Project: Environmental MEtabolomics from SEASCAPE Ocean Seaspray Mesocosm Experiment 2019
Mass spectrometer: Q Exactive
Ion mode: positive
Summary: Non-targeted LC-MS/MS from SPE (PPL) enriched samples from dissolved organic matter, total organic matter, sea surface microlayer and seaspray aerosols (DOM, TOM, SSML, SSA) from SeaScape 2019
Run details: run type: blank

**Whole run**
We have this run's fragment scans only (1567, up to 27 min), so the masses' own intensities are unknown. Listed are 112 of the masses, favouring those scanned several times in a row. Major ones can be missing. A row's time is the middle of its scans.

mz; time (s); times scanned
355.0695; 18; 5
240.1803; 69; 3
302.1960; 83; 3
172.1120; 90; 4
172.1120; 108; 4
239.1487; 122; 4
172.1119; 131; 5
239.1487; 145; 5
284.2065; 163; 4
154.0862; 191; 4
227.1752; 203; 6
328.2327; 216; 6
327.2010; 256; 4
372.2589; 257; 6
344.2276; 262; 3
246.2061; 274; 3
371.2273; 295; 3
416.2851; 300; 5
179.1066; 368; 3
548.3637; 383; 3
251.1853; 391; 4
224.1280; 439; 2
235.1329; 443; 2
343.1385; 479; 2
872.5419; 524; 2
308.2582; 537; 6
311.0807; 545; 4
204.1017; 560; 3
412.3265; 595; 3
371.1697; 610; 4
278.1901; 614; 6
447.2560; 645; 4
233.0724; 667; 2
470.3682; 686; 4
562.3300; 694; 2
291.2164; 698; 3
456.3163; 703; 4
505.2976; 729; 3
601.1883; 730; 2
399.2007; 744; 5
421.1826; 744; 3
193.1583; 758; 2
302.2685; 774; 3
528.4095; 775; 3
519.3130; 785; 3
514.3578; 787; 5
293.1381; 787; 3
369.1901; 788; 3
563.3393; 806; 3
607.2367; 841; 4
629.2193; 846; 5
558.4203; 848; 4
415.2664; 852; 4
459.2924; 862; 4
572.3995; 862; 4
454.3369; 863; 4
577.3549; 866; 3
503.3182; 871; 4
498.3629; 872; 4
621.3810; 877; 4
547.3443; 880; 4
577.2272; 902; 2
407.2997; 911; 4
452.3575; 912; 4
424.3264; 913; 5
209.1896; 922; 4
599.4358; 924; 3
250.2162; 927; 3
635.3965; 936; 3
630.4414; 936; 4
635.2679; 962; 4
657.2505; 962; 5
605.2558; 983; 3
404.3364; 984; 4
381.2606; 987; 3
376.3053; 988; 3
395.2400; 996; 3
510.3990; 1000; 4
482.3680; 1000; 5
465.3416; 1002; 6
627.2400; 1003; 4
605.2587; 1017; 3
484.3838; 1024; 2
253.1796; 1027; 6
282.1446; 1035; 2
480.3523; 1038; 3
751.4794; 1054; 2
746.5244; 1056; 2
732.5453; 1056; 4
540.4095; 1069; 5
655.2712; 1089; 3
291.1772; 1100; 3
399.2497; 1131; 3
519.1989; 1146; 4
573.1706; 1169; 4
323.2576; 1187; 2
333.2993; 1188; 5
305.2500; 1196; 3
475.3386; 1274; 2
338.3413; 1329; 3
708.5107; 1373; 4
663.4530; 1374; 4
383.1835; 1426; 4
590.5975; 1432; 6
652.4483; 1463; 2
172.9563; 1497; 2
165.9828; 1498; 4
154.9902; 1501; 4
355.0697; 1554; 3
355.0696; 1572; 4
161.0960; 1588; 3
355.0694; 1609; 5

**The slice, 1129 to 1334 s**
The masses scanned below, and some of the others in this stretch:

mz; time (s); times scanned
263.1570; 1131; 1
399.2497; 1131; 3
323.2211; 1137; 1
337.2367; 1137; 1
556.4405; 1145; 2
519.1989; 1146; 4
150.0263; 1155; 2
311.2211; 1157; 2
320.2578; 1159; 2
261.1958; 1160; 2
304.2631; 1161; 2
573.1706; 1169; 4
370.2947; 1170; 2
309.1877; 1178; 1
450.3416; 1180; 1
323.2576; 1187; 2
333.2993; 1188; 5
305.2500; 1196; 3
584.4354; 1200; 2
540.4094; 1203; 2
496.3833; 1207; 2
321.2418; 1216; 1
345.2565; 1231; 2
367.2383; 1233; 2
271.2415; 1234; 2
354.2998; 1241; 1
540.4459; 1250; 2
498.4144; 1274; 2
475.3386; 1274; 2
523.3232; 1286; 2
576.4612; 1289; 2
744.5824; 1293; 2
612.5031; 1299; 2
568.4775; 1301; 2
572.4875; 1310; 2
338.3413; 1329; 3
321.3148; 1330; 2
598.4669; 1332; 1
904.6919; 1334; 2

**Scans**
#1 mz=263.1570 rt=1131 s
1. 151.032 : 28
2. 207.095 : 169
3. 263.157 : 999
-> C15H23N2S+; most likely C15H22N2S as [M+H]+. No structure assigned.
Possible structures for C15H22N2S [M+H]+ (probability): 0.49 N,N-dibutyl-1,3-benzothiazol-2-amine, CCCCN(CCCC)c1nc2ccccc2s1; 0.03 1-butyl-2-butylsulfanylbenzimidazole, CCCCSc1nc2ccccc2n1CCCC; 0.48 none of these
Peak formulas, by exact mass: 151.032 C7H7N2S+; 207.095 C11H15N2S+ (loss of C4H8); 263.157 C15H23N2S+ (precursor)

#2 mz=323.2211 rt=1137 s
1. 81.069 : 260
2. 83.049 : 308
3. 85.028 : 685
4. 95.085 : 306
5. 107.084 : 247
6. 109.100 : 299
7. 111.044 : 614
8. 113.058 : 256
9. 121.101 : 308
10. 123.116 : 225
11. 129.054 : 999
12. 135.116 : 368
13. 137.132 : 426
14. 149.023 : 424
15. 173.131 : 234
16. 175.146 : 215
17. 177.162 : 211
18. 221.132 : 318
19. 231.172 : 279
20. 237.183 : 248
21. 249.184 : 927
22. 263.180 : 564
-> Ion formula probably C19H31O4+.
Peak formulas, by exact mass: 81.069 C6H9+; 83.049 C5H7O+; 85.028 C4H5O2+; 95.085 C7H11+; 109.100 C8H13+; 111.044 C6H7O2+; 121.101 C9H13+; 129.054 C6H9O3+; 135.116 C10H15+; 137.132 C10H17+; 149.023 C8H5O3+; 221.132 C17H17+; 249.184 C16H25O2+ (loss of C3H6O2)

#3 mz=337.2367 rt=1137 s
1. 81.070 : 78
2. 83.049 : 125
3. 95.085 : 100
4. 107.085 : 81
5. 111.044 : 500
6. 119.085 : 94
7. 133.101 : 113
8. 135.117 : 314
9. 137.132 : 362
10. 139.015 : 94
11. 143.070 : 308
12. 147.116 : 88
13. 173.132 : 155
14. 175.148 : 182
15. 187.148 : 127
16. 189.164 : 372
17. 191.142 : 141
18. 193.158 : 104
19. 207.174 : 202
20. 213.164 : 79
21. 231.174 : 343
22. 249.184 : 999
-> The ion is C20H33O4+.
Peak formulas, by exact mass: 81.070 C6H9+; 83.049 C5H7O+; 95.085 C7H11+; 107.085 C8H11+; 111.044 C6H7O2+; 119.085 C9H11+; 133.101 C10H13+; 135.117 C10H15+; 137.132 C10H17+; 143.070 C7H11O3+; 147.116 C11H15+; 173.132 C13H17+; 175.148 C13H19+; 187.148 C14H19+; 189.164 C14H21+; 191.142 C13H19O+; 193.158 C13H21O+; 207.174 C14H23O+; 231.174 C16H23O+; 249.184 C16H25O2+ (loss of C4H8O2)

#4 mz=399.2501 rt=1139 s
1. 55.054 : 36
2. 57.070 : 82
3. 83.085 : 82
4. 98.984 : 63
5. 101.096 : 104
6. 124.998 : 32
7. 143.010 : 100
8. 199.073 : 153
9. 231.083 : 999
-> Likely Tri(butoxyethyl)phosphate, CCCCOCCOP(=O)(OCCOCCCC)OCCOCCCC (C18H39O7P, [M+H]+). Some main peaks are unassigned, so the spectrum may be mixed.

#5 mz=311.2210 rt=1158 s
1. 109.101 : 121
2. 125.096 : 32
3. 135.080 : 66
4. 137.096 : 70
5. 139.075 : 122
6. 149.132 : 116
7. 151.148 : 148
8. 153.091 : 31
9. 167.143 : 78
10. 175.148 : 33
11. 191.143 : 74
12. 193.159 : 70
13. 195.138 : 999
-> C18H31O4+; most likely C18H30O4 as [M+H]+. No structure assigned.
Peak formulas, by exact mass: 109.101 C8H13+; 135.080 C9H11O+; 137.096 C9H13O+; 139.075 C8H11O2+; 149.132 C11H17+; 151.148 C11H19+; 167.143 C11H19O+; 191.143 C13H19O+; 193.159 C13H21O+; 195.138 C12H19O2+

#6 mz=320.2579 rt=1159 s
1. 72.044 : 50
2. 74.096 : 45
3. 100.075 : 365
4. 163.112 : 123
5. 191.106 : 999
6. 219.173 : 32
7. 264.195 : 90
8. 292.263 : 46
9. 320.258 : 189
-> The ion is C20H34NO2+.
Peak formulas, by exact mass: 72.044 C3H6NO+; 74.096 C4H12N+; 100.075 C5H10NO+; 163.112 C11H15O+; 191.106 C12H15O2+; 264.195 C16H26NO2+ (loss of C4H8); 292.263 C19H34NO+ (loss of CO); 320.258 C20H34NO2+ (precursor)

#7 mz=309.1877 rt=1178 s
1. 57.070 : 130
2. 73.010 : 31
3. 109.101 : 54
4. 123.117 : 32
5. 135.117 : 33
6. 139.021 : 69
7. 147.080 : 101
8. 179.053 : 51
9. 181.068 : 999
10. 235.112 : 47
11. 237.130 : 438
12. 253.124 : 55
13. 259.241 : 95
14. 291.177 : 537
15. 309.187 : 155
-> Ion formula probably C18H29O2S+.
Peak formulas, by exact mass: 57.070 C4H9+; 109.101 C8H13+; 139.021 C7H7OS+; 147.080 C10H11O+; 179.053 C10H11OS+; 181.068 C10H13OS+; 237.130 C14H21OS+ (loss of C4H8O); 291.177 C18H27OS+ (loss of H2O); 309.187 C18H29O2S+ (precursor)

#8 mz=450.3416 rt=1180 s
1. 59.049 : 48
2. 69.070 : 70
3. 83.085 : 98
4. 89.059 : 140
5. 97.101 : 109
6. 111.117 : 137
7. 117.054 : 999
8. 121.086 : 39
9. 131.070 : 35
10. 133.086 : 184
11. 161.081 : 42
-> C23H48NO7+; most likely C23H44O7 as [M+NH4]+. No structure assigned.
Peak formulas, by exact mass: 59.049 C3H7O+; 69.070 C5H9+; 83.085 C6H11+; 89.059 C4H9O2+; 97.101 C7H13+; 111.117 C8H15+; 117.054 C5H9O3+; 133.086 C6H13O3+; 161.081 C7H13O4+

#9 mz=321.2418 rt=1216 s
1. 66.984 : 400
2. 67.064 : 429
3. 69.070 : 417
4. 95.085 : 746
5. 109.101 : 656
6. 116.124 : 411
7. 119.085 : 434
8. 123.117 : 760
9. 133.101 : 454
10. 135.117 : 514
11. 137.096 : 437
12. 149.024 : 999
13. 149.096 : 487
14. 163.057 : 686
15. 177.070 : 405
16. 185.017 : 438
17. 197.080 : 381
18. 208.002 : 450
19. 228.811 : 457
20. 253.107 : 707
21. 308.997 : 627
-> C20H33O3+; most likely C20H32O3 as [M+H]+. No structure assigned.

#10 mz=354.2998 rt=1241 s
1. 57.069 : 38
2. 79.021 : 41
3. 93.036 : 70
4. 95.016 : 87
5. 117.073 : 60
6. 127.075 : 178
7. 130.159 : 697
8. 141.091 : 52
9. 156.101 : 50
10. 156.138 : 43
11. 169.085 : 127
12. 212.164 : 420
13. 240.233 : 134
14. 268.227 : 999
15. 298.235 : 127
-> C21H40NO3+; most likely C21H39NO3 as [M+H]+. No structure assigned.
Peak formulas, by exact mass: 127.075 C7H11O2+; 130.159 C8H20N+; 141.091 C8H13O2+; 156.101 C8H14NO2+; 156.138 C9H18NO+; 169.085 C9H13O3+; 212.164 C12H22NO2+; 240.233 C15H30NO+; 268.227 C16H30NO2+ (loss of C5H10O)

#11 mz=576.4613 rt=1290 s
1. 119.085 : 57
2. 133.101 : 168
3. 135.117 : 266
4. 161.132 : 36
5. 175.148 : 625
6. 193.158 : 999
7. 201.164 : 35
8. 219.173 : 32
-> Formula only (level 4): C35H58O5, [M+NH4]+.
Peak formulas, by exact mass: 119.085 C9H11+; 133.101 C10H13+; 135.117 C10H15+; 175.148 C13H19+; 193.158 C13H21O+

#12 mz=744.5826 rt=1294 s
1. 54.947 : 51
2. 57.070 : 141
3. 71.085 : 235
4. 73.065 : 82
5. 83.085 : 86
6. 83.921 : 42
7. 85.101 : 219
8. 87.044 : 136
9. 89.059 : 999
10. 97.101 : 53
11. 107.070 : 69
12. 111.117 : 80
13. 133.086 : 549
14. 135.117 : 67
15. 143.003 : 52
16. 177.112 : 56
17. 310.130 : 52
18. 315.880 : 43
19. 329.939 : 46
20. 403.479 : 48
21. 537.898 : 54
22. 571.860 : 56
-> C38H82NO12+; most likely C38H78O12 as [M+NH4]+. No structure assigned.
Possible structures for C38H78O12 [M+NH4]+ (probability): 0.44 CCCCCCCCCCCCCCCCOCCOCCOCCOCCOCCOCCOCCOCCOCCOCCOCCO; 0.56 none of these
Peak formulas, by exact mass: 57.070 C4H9+; 71.085 C5H11+; 73.065 C4H9O+; 83.085 C6H11+; 85.101 C6H13+; 87.044 C4H7O2+; 89.059 C4H9O2+; 97.101 C7H13+; 107.070 C4H11O3+; 111.117 C8H15+; 133.086 C6H13O3+; 135.117 C10H15+; 177.112 C8H17O4+

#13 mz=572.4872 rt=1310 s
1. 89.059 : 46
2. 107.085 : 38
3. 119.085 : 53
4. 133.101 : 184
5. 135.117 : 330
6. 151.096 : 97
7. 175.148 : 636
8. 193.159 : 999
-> Ion formula probably C33H66NO6+. Another ion of the same compound would help confirm this.
Peak formulas, by exact mass: 119.085 C9H11+; 133.101 C10H13+; 135.117 C10H15+; 151.096 C6H15O4+; 175.148 C13H19+; 193.159 C13H21O+

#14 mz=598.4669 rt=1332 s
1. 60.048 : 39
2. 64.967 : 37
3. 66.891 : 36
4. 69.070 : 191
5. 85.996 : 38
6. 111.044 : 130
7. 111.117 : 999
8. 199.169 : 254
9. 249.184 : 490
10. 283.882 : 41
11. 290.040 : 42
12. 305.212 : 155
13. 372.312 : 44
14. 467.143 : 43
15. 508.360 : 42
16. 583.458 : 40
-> Ion formula probably C34H64NO7+.
Peak formulas, by exact mass: 69.070 C5H9+; 111.044 C6H7O2+; 111.117 C8H15+; 199.169 C12H23O2+; 249.184 C16H25O2+

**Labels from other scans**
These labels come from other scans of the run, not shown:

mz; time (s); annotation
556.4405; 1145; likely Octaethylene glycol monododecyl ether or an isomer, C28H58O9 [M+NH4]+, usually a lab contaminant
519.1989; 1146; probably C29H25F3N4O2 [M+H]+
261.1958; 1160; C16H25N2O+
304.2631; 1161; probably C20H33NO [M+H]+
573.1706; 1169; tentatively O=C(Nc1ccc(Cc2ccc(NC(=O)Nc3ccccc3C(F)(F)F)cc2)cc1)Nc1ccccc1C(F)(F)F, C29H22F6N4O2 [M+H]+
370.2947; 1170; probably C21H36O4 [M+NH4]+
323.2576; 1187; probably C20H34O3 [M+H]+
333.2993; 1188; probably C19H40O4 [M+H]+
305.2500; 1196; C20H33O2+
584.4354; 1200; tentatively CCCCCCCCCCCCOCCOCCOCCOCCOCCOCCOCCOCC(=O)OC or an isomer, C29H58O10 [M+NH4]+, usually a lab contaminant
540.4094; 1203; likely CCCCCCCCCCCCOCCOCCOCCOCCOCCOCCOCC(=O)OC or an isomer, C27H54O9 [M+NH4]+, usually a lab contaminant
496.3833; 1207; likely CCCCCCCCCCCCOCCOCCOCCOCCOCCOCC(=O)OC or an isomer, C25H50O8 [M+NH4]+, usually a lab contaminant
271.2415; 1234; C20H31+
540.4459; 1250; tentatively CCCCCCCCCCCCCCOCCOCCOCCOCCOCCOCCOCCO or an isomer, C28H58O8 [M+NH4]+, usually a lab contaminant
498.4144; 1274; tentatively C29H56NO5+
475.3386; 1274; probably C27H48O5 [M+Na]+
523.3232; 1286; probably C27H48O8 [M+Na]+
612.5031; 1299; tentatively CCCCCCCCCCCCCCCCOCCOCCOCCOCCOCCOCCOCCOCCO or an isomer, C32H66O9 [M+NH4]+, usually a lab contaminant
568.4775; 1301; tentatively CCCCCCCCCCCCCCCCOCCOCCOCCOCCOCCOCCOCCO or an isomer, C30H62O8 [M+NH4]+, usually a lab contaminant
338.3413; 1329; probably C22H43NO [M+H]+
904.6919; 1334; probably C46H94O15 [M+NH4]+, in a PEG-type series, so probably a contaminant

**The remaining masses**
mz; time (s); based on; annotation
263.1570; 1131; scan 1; probably C15H22N2S [M+H]+
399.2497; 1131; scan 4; likely Tri(butoxyethyl)phosphate, C18H39O7P [M+H]+ (the spectrum may be mixed), usually a lab contaminant
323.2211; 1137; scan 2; tentatively C19H31O4+
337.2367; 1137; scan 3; C20H33O4+
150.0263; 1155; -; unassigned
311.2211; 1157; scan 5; probably C18H30O4 [M+H]+
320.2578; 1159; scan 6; C20H34NO2+
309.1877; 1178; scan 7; tentatively C18H29O2S+
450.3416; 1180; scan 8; probably C23H44O7 [M+NH4]+
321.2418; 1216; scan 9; probably C20H32O3 [M+H]+
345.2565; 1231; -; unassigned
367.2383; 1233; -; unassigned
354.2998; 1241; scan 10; probably C21H39NO3 [M+H]+
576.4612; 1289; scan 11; probably C35H58O5 [M+NH4]+
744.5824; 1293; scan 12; probably C38H78O12 [M+NH4]+, in a PEG-type series, so probably a contaminant
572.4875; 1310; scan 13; tentatively C33H66NO6+
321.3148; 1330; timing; probably [M+H-NH3]+ of the molecule that gives 338.3413 (C22H43NO)
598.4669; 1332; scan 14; tentatively C34H64NO7+

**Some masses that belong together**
- At 1329 s, 2 masses probably come from one molecule, C22H43NO: 338.3413 [M+H]+ and 321.3148 [M+H-NH3]+.